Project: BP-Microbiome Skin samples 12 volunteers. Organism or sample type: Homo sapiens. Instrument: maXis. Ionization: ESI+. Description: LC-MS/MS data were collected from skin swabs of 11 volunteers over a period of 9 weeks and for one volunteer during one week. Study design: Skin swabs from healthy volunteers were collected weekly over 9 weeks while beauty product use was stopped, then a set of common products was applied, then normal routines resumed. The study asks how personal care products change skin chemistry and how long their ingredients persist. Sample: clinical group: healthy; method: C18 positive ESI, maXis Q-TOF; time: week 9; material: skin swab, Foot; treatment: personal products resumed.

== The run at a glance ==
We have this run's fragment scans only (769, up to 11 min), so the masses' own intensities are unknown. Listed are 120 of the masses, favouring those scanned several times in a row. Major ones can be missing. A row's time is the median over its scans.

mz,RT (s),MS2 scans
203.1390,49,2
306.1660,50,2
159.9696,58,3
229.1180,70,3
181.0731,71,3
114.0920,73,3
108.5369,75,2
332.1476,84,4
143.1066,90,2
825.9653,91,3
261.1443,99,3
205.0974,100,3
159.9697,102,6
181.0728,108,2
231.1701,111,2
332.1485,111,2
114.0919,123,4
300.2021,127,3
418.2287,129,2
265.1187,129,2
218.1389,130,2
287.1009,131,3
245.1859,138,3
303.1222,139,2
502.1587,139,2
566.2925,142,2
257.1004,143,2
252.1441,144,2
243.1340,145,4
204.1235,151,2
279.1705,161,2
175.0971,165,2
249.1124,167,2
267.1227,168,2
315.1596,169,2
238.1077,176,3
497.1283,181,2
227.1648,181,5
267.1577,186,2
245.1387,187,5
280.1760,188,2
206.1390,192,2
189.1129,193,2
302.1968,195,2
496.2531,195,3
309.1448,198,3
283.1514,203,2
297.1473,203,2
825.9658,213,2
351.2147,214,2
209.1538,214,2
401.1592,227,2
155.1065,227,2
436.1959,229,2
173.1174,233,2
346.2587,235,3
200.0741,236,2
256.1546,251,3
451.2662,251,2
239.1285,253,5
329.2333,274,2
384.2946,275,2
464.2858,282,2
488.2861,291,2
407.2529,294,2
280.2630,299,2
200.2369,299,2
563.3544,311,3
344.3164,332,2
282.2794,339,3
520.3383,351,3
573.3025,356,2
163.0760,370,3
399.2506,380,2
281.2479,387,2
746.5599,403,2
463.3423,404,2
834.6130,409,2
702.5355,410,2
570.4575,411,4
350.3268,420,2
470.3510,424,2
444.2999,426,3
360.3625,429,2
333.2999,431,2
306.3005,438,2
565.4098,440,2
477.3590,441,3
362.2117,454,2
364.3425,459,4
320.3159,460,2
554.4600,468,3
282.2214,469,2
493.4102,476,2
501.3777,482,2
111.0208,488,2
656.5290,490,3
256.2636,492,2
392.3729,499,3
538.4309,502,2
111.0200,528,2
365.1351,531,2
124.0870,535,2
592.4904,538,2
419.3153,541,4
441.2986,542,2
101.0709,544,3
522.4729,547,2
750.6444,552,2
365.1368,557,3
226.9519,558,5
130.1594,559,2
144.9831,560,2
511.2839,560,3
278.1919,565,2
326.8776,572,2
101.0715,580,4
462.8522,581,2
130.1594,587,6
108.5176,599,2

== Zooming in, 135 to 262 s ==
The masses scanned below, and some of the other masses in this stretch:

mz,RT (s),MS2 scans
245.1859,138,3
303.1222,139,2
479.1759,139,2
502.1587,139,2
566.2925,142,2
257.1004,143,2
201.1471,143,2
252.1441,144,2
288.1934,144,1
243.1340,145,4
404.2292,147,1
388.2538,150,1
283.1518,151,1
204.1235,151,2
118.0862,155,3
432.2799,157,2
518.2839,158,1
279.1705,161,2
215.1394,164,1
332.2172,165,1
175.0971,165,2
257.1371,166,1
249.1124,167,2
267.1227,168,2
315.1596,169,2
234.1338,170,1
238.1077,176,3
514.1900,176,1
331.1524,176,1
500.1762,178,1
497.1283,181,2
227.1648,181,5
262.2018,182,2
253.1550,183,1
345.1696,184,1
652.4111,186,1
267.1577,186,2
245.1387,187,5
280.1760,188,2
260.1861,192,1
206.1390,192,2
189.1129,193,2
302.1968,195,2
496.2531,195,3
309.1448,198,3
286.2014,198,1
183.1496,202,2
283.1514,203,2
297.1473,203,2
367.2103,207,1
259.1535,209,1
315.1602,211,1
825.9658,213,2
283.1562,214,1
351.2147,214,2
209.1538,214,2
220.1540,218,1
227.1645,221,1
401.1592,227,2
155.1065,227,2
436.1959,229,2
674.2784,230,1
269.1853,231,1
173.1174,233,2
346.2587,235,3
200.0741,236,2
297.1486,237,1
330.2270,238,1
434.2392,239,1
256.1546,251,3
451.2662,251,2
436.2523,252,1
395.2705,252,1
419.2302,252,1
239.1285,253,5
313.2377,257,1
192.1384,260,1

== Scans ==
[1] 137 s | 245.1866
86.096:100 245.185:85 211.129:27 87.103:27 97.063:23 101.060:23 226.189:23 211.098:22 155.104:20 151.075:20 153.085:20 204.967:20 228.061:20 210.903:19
Likely formula C12H24N2O3 ([M+H]+, ion C12H25N2O3+).

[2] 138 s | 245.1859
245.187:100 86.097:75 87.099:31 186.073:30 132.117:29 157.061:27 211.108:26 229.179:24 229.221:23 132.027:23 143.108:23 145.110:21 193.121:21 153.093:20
Tentative composition C12H25N2O3+. A better scan would help confirm this.

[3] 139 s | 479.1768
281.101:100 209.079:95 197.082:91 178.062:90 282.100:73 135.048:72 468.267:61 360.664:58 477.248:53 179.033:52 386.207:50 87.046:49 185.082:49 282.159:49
Tentatively Kelampayoside A, COc1cc(OC2OC(COC3OCC(O)(CO)C3O)C(O)C(O)C2O)cc(OC)c1OC or a related isomer (C20H30O13, [M+H]+).

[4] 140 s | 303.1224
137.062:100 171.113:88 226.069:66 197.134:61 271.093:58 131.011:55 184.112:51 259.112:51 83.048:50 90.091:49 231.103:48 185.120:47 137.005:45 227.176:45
Tentative composition C17H19O5+. A better scan would help confirm this. Some main peaks are unassigned, so the spectrum may be mixed.

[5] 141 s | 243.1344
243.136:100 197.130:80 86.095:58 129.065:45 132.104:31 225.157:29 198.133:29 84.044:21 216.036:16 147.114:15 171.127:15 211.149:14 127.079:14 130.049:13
Likely formula C11H18N2O4 ([M+H]+, ion C11H19N2O4+).

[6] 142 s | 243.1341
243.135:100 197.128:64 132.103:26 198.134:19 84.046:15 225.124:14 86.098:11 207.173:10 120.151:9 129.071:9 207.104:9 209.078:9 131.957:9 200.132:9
Likely formula C11H18N2O4 ([M+H]+, ion C11H19N2O4+).

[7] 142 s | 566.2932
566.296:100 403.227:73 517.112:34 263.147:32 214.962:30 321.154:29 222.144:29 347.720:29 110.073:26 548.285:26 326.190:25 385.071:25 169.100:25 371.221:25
Losses from the precursor: H2O to 548.285. Formula: undetermined. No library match.

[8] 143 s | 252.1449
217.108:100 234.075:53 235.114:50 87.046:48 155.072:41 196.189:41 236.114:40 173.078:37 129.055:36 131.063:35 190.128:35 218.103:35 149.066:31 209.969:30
Composition C10H22NO6+; not identified further. This ion alone may not settle the call.

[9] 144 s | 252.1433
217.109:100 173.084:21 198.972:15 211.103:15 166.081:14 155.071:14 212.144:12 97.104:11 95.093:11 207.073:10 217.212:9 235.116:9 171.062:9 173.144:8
Tentative composition C10H22NO6+. This ion alone may not settle the call. (p = 0.83).
Fragment ions: 155.071 C8H11O3+; 217.109 C10H17O5+ loss of H2O + NH3; 235.116 C10H19O6+ loss of NH3

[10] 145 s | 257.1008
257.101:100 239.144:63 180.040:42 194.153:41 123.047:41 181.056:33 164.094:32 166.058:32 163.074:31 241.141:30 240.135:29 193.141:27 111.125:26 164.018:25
Tentative composition C10H18NaO6+. This ion alone may not settle the call. Some main peaks are unassigned, so the spectrum may be mixed.

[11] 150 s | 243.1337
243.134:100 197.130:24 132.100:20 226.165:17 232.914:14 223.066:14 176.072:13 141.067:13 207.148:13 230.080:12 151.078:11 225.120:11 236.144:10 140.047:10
Likely formula C11H18N2O4 ([M+H]+, ion C11H19N2O4+).

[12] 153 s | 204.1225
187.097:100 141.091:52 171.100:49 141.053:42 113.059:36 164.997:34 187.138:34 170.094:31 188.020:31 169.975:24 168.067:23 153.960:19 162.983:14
Tentative composition C9H18NO4+. (p = 0.85).
Fragment ions: 113.059 C6H9O2+ loss of C3H9NO2; 141.053 C7H9O3+; 141.091 C8H13O2+ loss of CH5NO2; 187.097 C9H15O4+ loss of NH3

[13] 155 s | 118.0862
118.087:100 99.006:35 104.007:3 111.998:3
Tentative composition C5H12NO2+.

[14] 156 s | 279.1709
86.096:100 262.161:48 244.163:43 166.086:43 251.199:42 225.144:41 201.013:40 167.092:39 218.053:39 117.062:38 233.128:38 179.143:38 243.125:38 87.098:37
Losses from the precursor: C2H6O to 233.128. Small ions: 86.096 C5H12N+. Often a marker: 86.096 (leucine or isoleucine immonium); isomers are possible. Formula: undetermined. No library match.

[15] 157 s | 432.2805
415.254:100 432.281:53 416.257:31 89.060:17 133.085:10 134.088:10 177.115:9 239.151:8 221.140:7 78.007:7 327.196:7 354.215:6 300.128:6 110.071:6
Tentative composition C18H42NO10+. This ion alone may not settle the call. (p = 0.89).
Fragment ions: 89.060 C4H9O2+; 133.085 C6H13O3+; 239.151 C10H23O6+ loss of C8H19NO4; 354.215 C15H32NO8+; 415.254 C18H39O10+ loss of NH3; 432.281 precursor

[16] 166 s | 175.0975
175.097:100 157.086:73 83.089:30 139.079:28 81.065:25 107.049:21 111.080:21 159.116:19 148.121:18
Likely formula C8H14O4 ([M+H]+, ion C8H15O4+).

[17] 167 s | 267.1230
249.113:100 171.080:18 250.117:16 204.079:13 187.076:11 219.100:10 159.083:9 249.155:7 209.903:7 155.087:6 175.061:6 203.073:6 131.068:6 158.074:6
Tentative composition C14H19O5+. (p = 0.87).
Fragment ions: 155.087 C12H11+; 171.080 C12H11O+; 175.061 C7H11O5+ loss of C7H8; 187.076 C12H11O2+; 219.100 C13H15O3+ loss of CH4O2; 249.113 C14H17O4+ loss of H2O

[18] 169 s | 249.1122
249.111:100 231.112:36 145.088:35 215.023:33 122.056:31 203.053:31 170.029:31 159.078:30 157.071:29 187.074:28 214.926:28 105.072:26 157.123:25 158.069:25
Tentative composition C14H17O4+. A better scan would help confirm this. Some main peaks are unassigned, so the spectrum may be mixed.

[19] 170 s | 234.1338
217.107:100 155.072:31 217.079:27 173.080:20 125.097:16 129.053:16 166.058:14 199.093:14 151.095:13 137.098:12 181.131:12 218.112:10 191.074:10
Composition C10H20NO5+; not identified further. (p = 0.97).
Fragment ions: 125.097 C8H13O+ loss of C2H7NO4; 129.053 C6H9O3+ loss of C4H11NO2; 173.080 C8H13O4+ loss of C2H7NO; 217.107 C10H17O5+ loss of NH3

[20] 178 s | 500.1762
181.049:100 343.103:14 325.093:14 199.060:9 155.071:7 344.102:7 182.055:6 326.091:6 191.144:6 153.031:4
Likely formula C22H26O12 ([M+NH4]+, ion C22H30NO12+). (p = 0.94). Class: Tannins.
Fragment ions: 155.071 C8H11O3+; 181.049 C9H9O4+; 191.144 C13H19O+; 199.060 C9H11O5+; 325.093 C15H17O8+ loss of C7H13NO4; 343.103 C15H19O9+ loss of C7H11NO3
Possible structures for C22H26O12 [M+NH4]+ (probability): 4-Hydroxy-2-methoxyphenol 1-O-(6-O-syringoyl)glucoside, COc1cc(O)ccc1OC1OC(COC(=O)c2cc(OC)c(O)c(OC)c2)C(O)C(O)C1O (23%); COc1cc(OC2OC(COC(=O)c3cc(OC)c(O)c(OC)c3)C(O)C(O)C2O)ccc1O (12%); not listed (65%)

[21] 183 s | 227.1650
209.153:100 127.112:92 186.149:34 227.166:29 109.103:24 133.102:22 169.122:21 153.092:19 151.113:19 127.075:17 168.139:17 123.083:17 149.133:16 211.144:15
Composition C13H23O3+; not identified further. (p = 0.95).
Fragment ions: 127.075 C7H11O2+ loss of C6H12O; 127.112 C8H15O+ loss of C5H8O2; 133.102 C10H13+; 149.133 C11H17+ loss of C2H6O3; 151.113 C10H15O+ loss of C3H8O2; 153.092 C9H13O2+ loss of C4H10O; 169.122 C10H17O2+ loss of C3H6O; 209.153 C13H21O2+ loss of H2O; 227.166 precursor

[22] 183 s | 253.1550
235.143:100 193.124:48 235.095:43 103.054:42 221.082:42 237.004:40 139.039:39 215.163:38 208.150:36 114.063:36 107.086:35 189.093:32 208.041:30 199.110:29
Losses from the precursor: H2O to 235.143. Small ions: 107.086 C8H11+, 103.054 C8H7+. Formula: undetermined. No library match.

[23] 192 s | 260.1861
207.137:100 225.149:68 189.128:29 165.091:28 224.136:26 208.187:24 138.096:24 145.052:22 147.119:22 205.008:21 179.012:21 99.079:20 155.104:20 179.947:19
Tentative composition C13H26NO4+. Some main peaks are unassigned, so the spectrum may be mixed.

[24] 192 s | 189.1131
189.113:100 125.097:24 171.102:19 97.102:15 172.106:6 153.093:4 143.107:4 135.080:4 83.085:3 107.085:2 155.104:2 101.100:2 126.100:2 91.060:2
C9H16O4, [M+H]+: Azelaic acid or an isomer (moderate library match). O=C(O)CCCCCCCC(=O)O. (Lipids and lipid-like molecules / Fatty Acyls).
Fragment ions: 83.085 C6H11+ loss of C3H6O4; 97.102 C7H13+ loss of C2H4O4; 107.085 C8H11+; 125.097 C8H13O+ loss of CH2O2 + H2O; 135.080 C9H11O+ loss of 3 H2O; 143.107 C8H15O2+ loss of CH2O2; 171.102 C9H15O3+ loss of H2O; 189.113 precursor

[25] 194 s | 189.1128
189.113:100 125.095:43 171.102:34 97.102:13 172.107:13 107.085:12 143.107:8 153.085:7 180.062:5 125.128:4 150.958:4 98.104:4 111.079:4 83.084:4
Likely formula C9H16O4 ([M+H]+, ion C9H17O4+). (p = 0.95).
Fragment ions: 83.084 C6H11+ loss of C3H6O4; 97.102 C7H13+ loss of C2H4O4; 107.085 C8H11+; 111.079 C7H11O+ loss of C2H6O3; 125.095 C8H13O+ loss of CH2O2 + H2O; 143.107 C8H15O2+ loss of CH2O2; 171.102 C9H15O3+ loss of H2O; 189.113 precursor
Possible structures for C9H16O4 [M+H]+ (probability): Azelaic acid, O=C(O)CCCCCCCC(=O)O (32%); not listed (68%)

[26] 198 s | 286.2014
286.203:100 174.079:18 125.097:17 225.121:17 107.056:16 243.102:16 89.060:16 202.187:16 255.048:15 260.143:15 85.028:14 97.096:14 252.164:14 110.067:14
Tentative composition C15H28NO4+. A better scan would help confirm this. Some main peaks are unassigned, so the spectrum may be mixed.

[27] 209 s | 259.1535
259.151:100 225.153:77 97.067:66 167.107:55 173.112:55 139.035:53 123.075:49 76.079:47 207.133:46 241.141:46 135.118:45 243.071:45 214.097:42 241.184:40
Losses from the precursor: C2H7N to 214.097. Small ions: 135.118 C10H15+. Formula: undetermined. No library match.

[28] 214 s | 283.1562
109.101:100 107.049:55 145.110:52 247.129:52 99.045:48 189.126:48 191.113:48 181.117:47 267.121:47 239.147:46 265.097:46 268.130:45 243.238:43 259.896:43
Tentative composition C15H23O5+. A better scan would help confirm this. Some main peaks are unassigned, so the spectrum may be mixed.

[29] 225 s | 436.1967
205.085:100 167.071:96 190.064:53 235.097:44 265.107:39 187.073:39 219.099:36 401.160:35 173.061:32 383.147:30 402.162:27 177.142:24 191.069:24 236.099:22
Composition C22H30NO8+; not identified further. (p = 0.93).
Fragment ions: 167.071 C9H11O3+; 173.061 C11H9O2+; 190.064 C14H8N+; 205.085 C12H13O3+; 235.097 C13H15O4+; 265.107 C14H17O5+ loss of C8H13NO3; 383.147 C22H23O6+ loss of 2 H2O + NH3; 401.160 C22H25O7+ loss of H2O + NH3

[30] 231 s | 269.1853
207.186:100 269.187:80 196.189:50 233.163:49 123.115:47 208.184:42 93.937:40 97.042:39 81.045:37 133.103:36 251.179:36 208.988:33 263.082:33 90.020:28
Losses from the precursor: 2 H2O to 233.163. Small ions: 81.045 C4H5N2+. Formula: undetermined. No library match.

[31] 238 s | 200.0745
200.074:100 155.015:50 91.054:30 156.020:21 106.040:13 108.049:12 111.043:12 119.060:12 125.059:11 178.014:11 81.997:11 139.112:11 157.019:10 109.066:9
Likely formula C9H13NO2S ([M+H]+, ion C9H14NO2S+). (p = 0.92). Class: Benzene and substituted derivatives.
Fragment ions: 91.054 C7H7+ loss of C2H7NO2S; 109.066 C7H9O+ loss of C2H5NOS; 111.043 C6H7O2+ loss of C3H7NS; 125.059 C7H9O2+ loss of C2H5NS; 155.015 C7H7O2S+ loss of C2H7N; 200.074 precursor
Possible structures for C9H13NO2S [M+H]+ (probability): N1,N1,4-trimethylbenzene-1-sulfonamide, Cc1ccc(S(=O)(=O)N(C)C)cc1 (37%); Ethyl tosylamide, CCNS(=O)(=O)c1ccc(C)cc1 (4%); not listed (59%)

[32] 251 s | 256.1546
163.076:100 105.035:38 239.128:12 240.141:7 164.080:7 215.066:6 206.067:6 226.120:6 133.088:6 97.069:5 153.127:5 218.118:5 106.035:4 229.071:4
Likely formula C13H18O4 ([M+NH4]+, ion C13H22NO4+). (p = 0.93). Class: Benzene and substituted derivatives.
Fragment ions: 105.035 C7H5O+; 153.127 C10H17O+ loss of C3H5NO3; 163.076 C10H11O2+; 239.128 C13H19O4+ loss of NH3

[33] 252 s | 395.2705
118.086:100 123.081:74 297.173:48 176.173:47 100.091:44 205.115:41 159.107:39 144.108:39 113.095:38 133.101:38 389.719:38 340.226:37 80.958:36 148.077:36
Small ions: 133.101 C10H13+, 118.086 C5H12NO2+. Formula: undetermined. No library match.

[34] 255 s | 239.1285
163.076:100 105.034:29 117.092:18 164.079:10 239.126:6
Appears at about the same time as scan 32, and together they fit one molecule, C13H18O4, as [M+NH4]+ there and [M+H]+ here. So this ion is probably C13H19O4+.
Fragment ions: 105.034 C7H5O+ loss of C6H14O3; 117.092 C6H13O2+ loss of C7H6O2; 163.076 C10H11O2+ loss of C3H8O2; 239.126 precursor

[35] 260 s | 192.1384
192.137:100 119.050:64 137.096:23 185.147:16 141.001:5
Composition C12H18NO+; not identified further. (p = 1.00). Class: Benzene and substituted derivatives.
Fragment ions: 119.050 C8H7O+ loss of C4H11N; 137.096 C9H13O+ loss of C3H5N; 192.137 precursor

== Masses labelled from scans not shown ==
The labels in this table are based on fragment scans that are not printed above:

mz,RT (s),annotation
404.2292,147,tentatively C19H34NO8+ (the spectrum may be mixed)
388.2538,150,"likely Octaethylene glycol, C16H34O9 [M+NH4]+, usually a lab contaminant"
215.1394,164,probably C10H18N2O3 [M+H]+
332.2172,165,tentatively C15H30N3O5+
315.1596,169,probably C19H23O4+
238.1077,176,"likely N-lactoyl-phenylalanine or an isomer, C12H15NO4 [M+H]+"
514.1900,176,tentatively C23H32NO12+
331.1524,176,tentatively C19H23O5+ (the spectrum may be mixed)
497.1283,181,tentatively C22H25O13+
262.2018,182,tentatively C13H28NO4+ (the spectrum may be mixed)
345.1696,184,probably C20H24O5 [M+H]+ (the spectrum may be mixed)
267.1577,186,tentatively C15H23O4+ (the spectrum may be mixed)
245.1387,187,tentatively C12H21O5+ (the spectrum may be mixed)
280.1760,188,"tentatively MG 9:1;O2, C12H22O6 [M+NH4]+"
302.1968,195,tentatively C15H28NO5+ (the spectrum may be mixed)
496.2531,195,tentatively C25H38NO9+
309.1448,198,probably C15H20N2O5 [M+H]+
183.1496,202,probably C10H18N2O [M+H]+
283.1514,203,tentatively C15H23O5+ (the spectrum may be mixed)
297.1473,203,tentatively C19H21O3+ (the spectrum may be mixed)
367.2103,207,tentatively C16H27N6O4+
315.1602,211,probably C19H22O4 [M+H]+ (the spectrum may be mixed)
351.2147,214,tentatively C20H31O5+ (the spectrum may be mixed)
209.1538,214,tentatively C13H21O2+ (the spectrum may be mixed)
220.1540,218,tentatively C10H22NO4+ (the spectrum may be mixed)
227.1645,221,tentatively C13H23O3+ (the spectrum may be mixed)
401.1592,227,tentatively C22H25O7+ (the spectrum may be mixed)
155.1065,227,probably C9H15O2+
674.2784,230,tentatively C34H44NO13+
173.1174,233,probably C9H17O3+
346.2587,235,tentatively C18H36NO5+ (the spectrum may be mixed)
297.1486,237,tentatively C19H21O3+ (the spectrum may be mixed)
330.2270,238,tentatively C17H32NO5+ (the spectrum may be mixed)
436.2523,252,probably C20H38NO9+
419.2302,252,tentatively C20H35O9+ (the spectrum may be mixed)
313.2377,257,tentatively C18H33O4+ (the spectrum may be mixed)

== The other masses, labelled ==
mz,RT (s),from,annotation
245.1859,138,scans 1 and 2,probably C12H24N2O3 [M+H]+
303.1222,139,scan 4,tentatively C17H19O5+ (the spectrum may be mixed)
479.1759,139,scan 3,"tentatively Kelampayoside A or an isomer, C20H30O13 [M+H]+"
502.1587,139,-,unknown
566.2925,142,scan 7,unknown
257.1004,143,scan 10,tentatively C10H18NaO6+ (the spectrum may be mixed)
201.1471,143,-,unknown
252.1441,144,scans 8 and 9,probably C10H22NO6+
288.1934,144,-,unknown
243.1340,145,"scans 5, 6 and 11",probably C11H18N2O4 [M+H]+
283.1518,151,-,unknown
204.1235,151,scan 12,tentatively C9H18NO4+
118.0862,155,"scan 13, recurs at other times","tentatively C5H12NO2+ (perhaps background, or a peak's tail)"
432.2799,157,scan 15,tentatively C18H42NO10+
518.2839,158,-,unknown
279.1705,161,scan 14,unknown
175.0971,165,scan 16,probably C8H14O4 [M+H]+
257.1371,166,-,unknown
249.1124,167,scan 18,tentatively C14H17O4+ (the spectrum may be mixed)
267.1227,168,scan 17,tentatively C14H19O5+
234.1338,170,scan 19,C10H20NO5+
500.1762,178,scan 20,probably C22H26O12 [M+NH4]+
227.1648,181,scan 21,C13H23O3+
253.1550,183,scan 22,unknown
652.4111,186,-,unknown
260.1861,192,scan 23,tentatively C13H26NO4+ (the spectrum may be mixed)
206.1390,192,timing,probably [M+NH4]+ of the molecule that gives 189.1129 (tentatively Azelaic acid or an isomer)
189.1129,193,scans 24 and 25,"tentatively Azelaic acid or an isomer, C9H16O4 [M+H]+"
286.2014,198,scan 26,tentatively C15H28NO4+ (the spectrum may be mixed)
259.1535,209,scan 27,unknown
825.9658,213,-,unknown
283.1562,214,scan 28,tentatively C15H23O5+ (the spectrum may be mixed)
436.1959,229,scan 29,C22H30NO8+
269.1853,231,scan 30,unknown
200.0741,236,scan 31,probably C9H13NO2S [M+H]+
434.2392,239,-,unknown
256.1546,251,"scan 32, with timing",probably [M+NH4]+ of the molecule that gives 239.1285 (C13H18O4)
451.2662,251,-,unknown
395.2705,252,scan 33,unknown
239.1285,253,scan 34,probably C13H18O4 [M+H]+
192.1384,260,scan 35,C12H18NO+

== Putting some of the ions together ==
- At 193 s, 2 masses probably come from one molecule, tentatively Azelaic acid or an isomer (C9H16O4): 189.1129 [M+H]+ and 206.1390 [M+NH4]+.
- At 253 s, 2 masses probably come from one molecule, C13H18O4: 239.1285 [M+H]+ and 256.1546 [M+NH4]+.